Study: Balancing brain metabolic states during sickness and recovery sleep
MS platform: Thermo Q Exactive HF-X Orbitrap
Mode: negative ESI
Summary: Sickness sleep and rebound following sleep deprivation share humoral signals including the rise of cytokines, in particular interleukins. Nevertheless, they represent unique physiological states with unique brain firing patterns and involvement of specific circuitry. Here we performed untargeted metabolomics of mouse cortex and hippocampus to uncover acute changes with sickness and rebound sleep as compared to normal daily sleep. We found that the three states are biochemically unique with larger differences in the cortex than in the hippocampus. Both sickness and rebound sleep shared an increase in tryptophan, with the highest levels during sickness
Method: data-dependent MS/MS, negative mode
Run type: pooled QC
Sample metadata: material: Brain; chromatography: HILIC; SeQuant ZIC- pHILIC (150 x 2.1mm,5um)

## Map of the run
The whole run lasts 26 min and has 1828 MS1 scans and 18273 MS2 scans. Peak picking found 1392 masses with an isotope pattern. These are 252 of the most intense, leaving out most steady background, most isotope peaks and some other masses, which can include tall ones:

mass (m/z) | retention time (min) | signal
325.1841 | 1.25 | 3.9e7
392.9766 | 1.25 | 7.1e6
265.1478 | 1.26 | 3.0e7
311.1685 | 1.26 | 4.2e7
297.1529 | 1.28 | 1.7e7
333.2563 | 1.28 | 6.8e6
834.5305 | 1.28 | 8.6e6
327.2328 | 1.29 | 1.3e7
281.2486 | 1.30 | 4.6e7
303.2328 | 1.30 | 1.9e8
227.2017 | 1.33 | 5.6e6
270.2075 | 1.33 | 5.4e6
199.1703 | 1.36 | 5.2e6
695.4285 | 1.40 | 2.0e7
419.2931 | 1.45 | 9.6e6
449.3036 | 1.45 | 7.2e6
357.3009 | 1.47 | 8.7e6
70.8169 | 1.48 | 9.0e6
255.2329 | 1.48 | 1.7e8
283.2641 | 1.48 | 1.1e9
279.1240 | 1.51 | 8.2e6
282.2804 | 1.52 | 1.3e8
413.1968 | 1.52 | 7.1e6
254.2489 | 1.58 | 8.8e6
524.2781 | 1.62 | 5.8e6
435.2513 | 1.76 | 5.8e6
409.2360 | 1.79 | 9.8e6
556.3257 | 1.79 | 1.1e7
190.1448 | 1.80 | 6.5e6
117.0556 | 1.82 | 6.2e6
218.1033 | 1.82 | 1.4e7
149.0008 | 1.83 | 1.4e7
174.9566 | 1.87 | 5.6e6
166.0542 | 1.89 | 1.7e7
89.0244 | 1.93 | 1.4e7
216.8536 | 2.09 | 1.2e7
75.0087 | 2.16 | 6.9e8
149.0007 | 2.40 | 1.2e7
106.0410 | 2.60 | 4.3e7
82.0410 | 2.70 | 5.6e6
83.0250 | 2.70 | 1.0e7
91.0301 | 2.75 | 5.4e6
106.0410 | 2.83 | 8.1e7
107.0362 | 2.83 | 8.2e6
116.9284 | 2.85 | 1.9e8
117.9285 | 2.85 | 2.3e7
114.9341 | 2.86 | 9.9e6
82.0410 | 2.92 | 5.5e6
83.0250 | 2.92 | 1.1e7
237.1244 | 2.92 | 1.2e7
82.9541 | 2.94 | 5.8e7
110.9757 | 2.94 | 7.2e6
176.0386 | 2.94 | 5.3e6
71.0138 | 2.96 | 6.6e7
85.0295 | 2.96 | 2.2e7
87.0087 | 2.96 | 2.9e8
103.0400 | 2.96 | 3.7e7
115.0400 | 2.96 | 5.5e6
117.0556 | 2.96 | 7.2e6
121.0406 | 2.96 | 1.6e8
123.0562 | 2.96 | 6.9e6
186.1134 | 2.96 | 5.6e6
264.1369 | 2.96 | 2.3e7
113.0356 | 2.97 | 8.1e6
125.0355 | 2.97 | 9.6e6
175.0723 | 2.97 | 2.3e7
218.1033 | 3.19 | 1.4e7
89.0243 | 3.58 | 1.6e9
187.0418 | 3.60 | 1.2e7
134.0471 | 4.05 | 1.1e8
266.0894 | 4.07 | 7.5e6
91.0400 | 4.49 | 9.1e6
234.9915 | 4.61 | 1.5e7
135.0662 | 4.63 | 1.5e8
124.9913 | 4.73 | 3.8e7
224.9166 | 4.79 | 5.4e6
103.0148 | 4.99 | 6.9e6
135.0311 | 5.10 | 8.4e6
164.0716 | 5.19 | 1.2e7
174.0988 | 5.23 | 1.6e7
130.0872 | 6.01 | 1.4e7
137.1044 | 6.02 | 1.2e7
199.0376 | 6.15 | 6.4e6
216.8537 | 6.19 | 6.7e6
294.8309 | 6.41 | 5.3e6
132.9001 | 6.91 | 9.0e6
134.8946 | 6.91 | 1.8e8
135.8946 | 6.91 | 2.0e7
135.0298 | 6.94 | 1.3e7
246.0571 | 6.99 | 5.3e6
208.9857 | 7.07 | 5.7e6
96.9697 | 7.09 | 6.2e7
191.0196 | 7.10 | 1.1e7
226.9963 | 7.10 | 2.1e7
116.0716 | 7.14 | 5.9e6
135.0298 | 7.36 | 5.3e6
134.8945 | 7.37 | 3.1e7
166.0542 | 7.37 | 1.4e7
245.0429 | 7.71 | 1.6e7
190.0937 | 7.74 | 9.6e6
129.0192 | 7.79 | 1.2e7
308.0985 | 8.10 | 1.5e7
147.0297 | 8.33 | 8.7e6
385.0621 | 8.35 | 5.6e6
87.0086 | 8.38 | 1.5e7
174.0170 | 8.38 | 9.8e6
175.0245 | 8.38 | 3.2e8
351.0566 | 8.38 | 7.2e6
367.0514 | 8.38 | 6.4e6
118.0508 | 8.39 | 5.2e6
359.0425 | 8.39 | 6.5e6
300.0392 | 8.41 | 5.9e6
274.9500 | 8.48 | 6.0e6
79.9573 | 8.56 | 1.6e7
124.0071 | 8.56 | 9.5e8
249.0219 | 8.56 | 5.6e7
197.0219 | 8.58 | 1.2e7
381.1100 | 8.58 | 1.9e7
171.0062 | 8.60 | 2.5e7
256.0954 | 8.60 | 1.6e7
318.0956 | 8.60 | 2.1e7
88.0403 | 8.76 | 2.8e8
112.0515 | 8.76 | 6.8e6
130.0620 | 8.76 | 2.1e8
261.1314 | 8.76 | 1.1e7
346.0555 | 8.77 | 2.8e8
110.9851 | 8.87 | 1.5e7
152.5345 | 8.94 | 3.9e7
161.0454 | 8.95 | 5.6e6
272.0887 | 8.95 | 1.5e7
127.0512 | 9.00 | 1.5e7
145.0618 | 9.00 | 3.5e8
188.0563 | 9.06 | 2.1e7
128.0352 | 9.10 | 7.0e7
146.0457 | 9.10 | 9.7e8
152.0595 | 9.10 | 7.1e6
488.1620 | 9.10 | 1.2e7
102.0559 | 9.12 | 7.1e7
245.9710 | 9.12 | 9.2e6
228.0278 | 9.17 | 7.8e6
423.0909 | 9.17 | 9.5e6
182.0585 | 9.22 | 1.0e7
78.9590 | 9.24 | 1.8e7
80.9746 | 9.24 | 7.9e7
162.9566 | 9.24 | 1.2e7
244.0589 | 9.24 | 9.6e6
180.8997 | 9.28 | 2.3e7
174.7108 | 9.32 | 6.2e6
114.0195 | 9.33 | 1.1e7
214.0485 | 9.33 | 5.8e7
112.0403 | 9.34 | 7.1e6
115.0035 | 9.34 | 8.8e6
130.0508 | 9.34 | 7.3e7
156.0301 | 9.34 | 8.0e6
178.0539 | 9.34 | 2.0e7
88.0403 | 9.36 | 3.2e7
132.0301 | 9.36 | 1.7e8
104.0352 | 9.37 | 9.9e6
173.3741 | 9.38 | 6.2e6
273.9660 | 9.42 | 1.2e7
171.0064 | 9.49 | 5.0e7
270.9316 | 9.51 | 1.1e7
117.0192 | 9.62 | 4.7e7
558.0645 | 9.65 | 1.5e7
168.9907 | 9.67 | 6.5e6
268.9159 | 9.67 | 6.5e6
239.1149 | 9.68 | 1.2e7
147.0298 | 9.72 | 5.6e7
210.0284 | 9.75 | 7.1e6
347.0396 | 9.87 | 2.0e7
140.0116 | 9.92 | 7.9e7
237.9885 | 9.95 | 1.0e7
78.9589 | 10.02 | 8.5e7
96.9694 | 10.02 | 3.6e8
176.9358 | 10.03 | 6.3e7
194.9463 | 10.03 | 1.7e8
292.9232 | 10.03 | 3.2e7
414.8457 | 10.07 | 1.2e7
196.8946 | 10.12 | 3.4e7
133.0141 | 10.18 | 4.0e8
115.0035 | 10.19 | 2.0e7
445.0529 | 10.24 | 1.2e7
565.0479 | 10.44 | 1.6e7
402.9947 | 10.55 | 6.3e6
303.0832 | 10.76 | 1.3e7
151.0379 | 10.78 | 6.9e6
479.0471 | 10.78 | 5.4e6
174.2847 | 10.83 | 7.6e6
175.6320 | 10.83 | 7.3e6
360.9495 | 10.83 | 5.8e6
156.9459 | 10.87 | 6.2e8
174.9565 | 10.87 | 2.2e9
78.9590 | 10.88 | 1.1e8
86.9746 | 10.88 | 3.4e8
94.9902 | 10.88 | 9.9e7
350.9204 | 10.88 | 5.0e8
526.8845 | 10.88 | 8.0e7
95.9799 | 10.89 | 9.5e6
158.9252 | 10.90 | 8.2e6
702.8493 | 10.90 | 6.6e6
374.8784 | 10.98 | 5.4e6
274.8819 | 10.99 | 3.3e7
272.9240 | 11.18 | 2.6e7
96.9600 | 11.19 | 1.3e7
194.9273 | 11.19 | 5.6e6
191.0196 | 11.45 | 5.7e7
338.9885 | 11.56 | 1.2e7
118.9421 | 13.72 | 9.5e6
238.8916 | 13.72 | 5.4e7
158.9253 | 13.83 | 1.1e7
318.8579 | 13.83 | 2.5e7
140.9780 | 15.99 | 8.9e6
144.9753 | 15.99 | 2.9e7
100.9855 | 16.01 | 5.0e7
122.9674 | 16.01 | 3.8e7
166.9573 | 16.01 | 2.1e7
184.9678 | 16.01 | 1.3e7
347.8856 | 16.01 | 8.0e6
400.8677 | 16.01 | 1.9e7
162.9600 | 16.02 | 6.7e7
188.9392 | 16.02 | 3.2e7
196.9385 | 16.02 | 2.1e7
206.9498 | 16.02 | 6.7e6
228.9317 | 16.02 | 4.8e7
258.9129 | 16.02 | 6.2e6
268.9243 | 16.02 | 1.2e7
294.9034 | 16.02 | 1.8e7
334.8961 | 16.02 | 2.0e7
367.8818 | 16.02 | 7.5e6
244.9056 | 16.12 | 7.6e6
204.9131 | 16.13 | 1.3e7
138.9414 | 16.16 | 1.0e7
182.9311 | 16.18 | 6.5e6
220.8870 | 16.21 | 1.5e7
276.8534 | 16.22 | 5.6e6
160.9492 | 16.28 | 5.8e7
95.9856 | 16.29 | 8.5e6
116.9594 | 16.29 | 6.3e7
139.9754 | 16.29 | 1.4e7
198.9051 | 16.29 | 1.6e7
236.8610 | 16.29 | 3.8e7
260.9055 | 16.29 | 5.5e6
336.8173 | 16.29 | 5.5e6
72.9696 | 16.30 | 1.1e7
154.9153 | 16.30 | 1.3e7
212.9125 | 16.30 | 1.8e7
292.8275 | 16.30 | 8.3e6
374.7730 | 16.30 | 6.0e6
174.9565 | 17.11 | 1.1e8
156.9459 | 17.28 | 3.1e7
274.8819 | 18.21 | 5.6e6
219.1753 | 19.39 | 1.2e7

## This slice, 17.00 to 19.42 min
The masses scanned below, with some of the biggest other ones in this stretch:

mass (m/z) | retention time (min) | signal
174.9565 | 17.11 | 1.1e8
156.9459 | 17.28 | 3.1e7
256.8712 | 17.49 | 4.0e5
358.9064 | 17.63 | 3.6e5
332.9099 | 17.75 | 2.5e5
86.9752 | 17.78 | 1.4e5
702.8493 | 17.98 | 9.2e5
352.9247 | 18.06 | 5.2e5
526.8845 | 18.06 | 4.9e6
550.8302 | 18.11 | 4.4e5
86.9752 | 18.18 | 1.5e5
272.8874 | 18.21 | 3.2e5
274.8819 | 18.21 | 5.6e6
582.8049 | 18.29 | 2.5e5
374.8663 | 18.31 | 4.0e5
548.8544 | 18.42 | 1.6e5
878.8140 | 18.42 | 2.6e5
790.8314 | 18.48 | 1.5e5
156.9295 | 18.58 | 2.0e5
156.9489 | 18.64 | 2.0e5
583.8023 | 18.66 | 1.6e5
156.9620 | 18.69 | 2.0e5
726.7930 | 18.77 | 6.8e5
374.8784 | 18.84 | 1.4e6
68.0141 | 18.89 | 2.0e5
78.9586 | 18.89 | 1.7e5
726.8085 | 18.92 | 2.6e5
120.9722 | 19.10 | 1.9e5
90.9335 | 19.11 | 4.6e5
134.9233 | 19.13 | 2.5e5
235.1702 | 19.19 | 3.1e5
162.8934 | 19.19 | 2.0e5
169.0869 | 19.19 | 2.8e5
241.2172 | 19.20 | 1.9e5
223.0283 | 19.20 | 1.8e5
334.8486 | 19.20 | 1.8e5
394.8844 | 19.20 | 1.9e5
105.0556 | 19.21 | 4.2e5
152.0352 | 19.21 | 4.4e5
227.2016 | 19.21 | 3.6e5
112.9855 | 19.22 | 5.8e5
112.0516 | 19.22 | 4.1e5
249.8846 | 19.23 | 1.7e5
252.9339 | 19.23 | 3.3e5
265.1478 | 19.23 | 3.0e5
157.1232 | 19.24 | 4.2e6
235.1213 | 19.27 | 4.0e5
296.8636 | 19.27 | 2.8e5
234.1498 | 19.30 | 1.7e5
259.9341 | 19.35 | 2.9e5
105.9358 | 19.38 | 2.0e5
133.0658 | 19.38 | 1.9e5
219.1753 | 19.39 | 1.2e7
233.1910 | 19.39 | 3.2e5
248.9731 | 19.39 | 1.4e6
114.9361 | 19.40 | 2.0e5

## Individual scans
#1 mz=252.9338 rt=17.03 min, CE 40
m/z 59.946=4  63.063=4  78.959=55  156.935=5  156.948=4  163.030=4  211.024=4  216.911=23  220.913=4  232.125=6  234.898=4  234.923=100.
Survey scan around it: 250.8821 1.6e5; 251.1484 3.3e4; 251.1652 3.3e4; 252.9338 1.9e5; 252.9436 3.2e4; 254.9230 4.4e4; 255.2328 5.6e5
Likely inorganic or metal-containing ion. Estimated probability 0.80.

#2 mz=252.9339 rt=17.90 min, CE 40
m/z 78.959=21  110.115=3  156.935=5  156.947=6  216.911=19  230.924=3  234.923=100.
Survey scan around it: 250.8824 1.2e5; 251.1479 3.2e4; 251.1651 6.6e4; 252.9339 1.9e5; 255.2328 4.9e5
Likely inorganic or metal-containing ion. Estimated probability 0.80.

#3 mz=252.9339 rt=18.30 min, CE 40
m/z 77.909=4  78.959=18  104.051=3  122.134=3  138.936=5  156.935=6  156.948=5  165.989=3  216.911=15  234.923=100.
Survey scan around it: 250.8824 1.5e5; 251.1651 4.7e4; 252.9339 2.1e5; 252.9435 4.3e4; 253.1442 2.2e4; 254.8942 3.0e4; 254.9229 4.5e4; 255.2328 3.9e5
Likely inorganic or metal-containing ion. Estimated probability 0.80.

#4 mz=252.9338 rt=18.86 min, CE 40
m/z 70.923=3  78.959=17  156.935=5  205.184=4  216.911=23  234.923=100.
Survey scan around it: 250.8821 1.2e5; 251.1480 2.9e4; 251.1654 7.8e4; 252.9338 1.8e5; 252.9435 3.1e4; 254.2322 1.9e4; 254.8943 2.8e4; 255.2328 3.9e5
Likely inorganic or metal-containing ion. Estimated probability 0.80.

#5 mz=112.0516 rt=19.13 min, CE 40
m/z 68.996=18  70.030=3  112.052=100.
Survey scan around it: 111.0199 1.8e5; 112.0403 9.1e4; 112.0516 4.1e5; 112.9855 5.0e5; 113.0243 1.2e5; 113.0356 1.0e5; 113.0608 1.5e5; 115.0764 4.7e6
Composition C4H6N3O-; not identified further. A better scan would help confirm this.

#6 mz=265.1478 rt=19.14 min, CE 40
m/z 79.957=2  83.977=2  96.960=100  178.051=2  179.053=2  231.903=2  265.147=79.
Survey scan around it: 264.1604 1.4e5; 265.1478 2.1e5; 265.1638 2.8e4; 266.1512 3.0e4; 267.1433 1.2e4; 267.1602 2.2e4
C12H25O4S-; most likely C12H26O4S as [M-H]-. No structure assigned. Estimated probability 0.97. Likely class: Organic sulfuric acids and derivatives.
Peak formulas, by exact mass: 96.960: HO4S- loss of C12H24; 265.147: C12H25O4S- (precursor)

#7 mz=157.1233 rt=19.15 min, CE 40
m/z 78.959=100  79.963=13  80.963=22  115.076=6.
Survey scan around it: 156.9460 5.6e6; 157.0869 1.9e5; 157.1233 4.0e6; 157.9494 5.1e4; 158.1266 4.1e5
Ion formula probably C9H17O2-. Some main peaks are unassigned, so the spectrum may be mixed. The spectrum may be mixed.

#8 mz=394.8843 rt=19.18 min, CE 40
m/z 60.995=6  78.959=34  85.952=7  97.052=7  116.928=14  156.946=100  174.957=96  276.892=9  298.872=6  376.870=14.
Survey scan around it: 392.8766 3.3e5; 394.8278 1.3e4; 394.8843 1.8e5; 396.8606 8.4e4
Likely inorganic or metal-containing ion. Estimated probability 0.80.

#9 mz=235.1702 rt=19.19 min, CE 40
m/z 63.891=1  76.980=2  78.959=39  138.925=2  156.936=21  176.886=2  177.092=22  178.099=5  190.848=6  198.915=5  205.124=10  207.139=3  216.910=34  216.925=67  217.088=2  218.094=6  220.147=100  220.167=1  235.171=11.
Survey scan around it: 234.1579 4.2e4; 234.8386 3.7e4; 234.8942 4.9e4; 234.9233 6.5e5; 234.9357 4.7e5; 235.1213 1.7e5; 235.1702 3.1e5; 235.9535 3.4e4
C15H23O2-; most likely C15H24O2 as [M-H]-. No structure assigned. The spectrum may be mixed.

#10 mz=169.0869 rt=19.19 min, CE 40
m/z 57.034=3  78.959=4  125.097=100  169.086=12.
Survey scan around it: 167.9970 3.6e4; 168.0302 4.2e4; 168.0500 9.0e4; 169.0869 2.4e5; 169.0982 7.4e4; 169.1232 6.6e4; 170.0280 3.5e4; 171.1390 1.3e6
C9H13O3-; most likely C9H14O3 as [M-H]-. No structure assigned. Estimated probability 0.93.
Peak formulas, by exact mass: 125.097: C8H13O- loss of CO2; 169.086: C9H13O3- (precursor)

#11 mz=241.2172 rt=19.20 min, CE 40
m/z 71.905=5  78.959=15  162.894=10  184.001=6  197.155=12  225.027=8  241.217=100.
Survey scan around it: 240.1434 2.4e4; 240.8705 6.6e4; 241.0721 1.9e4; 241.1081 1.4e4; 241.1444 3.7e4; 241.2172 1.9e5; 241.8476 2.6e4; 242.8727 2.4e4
C15H29O2-; most likely C15H30O2 as [M-H]-. No structure assigned.

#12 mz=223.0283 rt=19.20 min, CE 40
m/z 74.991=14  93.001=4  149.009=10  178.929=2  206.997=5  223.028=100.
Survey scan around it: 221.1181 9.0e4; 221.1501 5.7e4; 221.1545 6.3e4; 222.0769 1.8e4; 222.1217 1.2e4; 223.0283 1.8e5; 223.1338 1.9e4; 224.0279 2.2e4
Ranked ion formulas (unconfirmed): C7H11O6S- 0.41.

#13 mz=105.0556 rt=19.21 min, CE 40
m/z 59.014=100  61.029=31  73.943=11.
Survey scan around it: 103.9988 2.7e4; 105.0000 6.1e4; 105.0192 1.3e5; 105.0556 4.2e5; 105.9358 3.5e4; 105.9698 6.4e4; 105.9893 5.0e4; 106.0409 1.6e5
C4H9O3-; most likely C4H10O3 as [M-H]-. No structure assigned. Estimated probability 0.93.
Peak formulas, by exact mass: 59.014: C2H3O2- loss of C2H6O; 61.029: C2H5O2- loss of C2H4O
Ranked candidates for C4H10O3 [M-H]-: Diethylene glycol, OCCOCCO, p=41%; 2-hydroperoxybutan-1-ol, CCC(CO)OO, p=18%; 1-Deoxy-threitol, CC(O)C(O)CO, p=11%; not listed, p=30%

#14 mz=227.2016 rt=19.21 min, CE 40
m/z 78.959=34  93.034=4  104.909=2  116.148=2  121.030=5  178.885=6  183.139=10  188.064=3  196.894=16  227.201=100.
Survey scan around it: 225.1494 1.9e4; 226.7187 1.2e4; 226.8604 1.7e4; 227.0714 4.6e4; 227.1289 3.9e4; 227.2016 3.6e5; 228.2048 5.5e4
Ion formula probably C14H27O2-.

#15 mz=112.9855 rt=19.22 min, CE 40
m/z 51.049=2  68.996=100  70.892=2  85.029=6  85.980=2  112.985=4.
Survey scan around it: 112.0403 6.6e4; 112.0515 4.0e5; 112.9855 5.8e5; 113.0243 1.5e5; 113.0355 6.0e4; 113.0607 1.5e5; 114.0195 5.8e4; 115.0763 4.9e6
C2F3O2-; most likely C2HF3O2 as [M-H]-. No structure assigned. Estimated probability 0.96.
Peak formulas, by exact mass: 68.996: CF3- loss of CO2; 112.985: C2F3O2- (precursor)
Ranked candidates for C2HF3O2 [M-H]-: Trifluoroacetic acid, O=C(O)C(F)(F)F, p=29%; 2,2-difluoro-2-hydroxyacetyl fluoride, O=C(F)C(O)(F)F, p=4%; not listed, p=67%

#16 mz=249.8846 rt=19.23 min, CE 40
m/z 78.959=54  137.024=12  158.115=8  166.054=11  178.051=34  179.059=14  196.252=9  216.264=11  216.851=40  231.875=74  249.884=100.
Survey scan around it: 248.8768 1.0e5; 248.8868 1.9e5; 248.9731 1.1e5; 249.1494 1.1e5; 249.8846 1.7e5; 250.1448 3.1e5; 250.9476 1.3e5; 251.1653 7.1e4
Likely inorganic or metal-containing ion. Estimated probability 0.80. The spectrum may be mixed.

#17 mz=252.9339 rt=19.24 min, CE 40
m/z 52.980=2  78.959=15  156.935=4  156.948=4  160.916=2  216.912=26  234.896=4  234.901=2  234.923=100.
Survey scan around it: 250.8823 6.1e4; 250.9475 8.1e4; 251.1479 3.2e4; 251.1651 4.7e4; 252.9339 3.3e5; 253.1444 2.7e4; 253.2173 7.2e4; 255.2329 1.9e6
Likely inorganic or metal-containing ion. Estimated probability 0.80.

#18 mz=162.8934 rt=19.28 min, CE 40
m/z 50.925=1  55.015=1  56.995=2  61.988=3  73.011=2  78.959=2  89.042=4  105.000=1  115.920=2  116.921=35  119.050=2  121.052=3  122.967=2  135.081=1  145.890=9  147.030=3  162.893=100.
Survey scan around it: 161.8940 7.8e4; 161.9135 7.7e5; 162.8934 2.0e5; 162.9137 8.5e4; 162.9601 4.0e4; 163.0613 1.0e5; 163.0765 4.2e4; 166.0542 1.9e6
Not annotated. The spectrum may be mixed.

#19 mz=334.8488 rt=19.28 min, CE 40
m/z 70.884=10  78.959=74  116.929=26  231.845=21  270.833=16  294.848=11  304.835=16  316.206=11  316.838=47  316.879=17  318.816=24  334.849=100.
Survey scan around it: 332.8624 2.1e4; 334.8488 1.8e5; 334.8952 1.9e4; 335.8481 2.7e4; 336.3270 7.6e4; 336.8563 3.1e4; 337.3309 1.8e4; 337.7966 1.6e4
Likely inorganic or metal-containing ion. Estimated probability 0.80.

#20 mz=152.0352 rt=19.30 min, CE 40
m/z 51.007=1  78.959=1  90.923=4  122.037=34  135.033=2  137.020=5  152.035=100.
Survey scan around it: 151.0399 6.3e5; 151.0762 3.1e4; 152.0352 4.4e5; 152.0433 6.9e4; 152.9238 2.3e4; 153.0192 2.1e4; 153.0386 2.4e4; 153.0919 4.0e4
C7H6NO3-; most likely C7H7NO3 as [M-H]-. No structure assigned.

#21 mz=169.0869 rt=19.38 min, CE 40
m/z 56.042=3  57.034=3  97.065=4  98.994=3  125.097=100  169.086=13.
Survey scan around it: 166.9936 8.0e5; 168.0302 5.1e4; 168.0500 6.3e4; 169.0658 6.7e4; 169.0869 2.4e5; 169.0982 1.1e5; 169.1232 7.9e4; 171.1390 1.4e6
C9H13O3-; most likely C9H14O3 as [M-H]-. No structure assigned. A better scan would help confirm this. Estimated probability 0.87. The spectrum may be mixed.
Peak formulas, by exact mass: 125.097: C8H13O- loss of CO2; 169.086: C9H13O3- (precursor)
Ranked candidates for C9H14O3 [M-H]-: CC(=O)C1CC(C(=O)O)C1(C)C, p=12%; 2,2-dimethyl-4-oxocyclohexane-1-carboxylic acid, CC1(C)CC(=O)CCC1C(=O)O, p=5%; 2,2-dimethyl-5-oxocyclohexane-1-carboxylic acid, CC1(C)CCC(=O)CC1C(=O)O, p=5%; not listed, p=78%

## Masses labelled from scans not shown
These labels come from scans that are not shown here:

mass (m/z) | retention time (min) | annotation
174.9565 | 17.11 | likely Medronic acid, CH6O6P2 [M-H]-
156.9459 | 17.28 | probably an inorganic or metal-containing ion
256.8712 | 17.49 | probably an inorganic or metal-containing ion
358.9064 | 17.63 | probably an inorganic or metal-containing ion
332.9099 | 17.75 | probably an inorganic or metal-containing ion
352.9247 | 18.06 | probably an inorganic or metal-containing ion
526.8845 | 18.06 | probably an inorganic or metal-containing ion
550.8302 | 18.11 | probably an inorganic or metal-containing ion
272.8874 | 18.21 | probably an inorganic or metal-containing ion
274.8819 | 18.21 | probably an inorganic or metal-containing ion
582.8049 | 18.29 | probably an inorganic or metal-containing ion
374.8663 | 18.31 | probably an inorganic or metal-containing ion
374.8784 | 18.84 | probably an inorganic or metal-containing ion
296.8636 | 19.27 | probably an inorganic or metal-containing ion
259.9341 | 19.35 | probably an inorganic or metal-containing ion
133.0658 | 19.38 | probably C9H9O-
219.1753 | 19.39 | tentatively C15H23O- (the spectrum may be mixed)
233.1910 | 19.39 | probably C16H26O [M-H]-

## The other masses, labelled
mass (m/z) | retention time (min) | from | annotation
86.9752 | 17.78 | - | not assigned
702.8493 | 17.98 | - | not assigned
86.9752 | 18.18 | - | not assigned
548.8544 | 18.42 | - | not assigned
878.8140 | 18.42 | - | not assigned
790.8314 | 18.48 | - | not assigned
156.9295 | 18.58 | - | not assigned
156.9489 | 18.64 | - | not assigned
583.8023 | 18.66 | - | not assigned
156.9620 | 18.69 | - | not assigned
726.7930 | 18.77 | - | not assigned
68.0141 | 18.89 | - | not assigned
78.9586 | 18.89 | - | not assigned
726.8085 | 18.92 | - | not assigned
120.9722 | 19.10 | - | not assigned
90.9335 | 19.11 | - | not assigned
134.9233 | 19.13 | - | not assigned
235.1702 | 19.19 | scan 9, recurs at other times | probably C15H24O2 [M-H]- (the spectrum may be mixed) (perhaps background, or a peak's tail)
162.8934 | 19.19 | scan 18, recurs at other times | not assigned (perhaps background, or a peak's tail)
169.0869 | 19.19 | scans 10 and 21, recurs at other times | probably C9H14O3 [M-H]- (perhaps background, or a peak's tail)
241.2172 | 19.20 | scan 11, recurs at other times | probably C15H30O2 [M-H]- (perhaps background, or a peak's tail)
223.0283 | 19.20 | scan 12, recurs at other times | not assigned (perhaps background, or a peak's tail)
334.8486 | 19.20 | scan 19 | probably an inorganic or metal-containing ion
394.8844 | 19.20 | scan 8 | probably an inorganic or metal-containing ion
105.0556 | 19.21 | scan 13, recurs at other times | probably C4H10O3 [M-H]- (perhaps background, or a peak's tail)
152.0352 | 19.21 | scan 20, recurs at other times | probably C7H7NO3 [M-H]- (perhaps background, or a peak's tail)
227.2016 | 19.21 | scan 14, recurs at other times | tentatively C14H27O2- (perhaps background, or a peak's tail)
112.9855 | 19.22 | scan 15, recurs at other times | probably C2HF3O2 [M-H]- (perhaps background, or a peak's tail)
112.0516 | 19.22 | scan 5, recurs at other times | probably C4H6N3O- (perhaps background, or a peak's tail)
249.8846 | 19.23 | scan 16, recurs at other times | probably an inorganic or metal-containing ion (perhaps background, or a peak's tail)
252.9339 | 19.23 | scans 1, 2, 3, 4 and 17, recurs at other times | probably an inorganic or metal-containing ion (perhaps background, or a peak's tail)
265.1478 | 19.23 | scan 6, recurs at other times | probably C12H26O4S [M-H]- (perhaps background, or a peak's tail)
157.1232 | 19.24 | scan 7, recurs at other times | tentatively C9H17O2- (the spectrum may be mixed) (perhaps background, or a peak's tail)
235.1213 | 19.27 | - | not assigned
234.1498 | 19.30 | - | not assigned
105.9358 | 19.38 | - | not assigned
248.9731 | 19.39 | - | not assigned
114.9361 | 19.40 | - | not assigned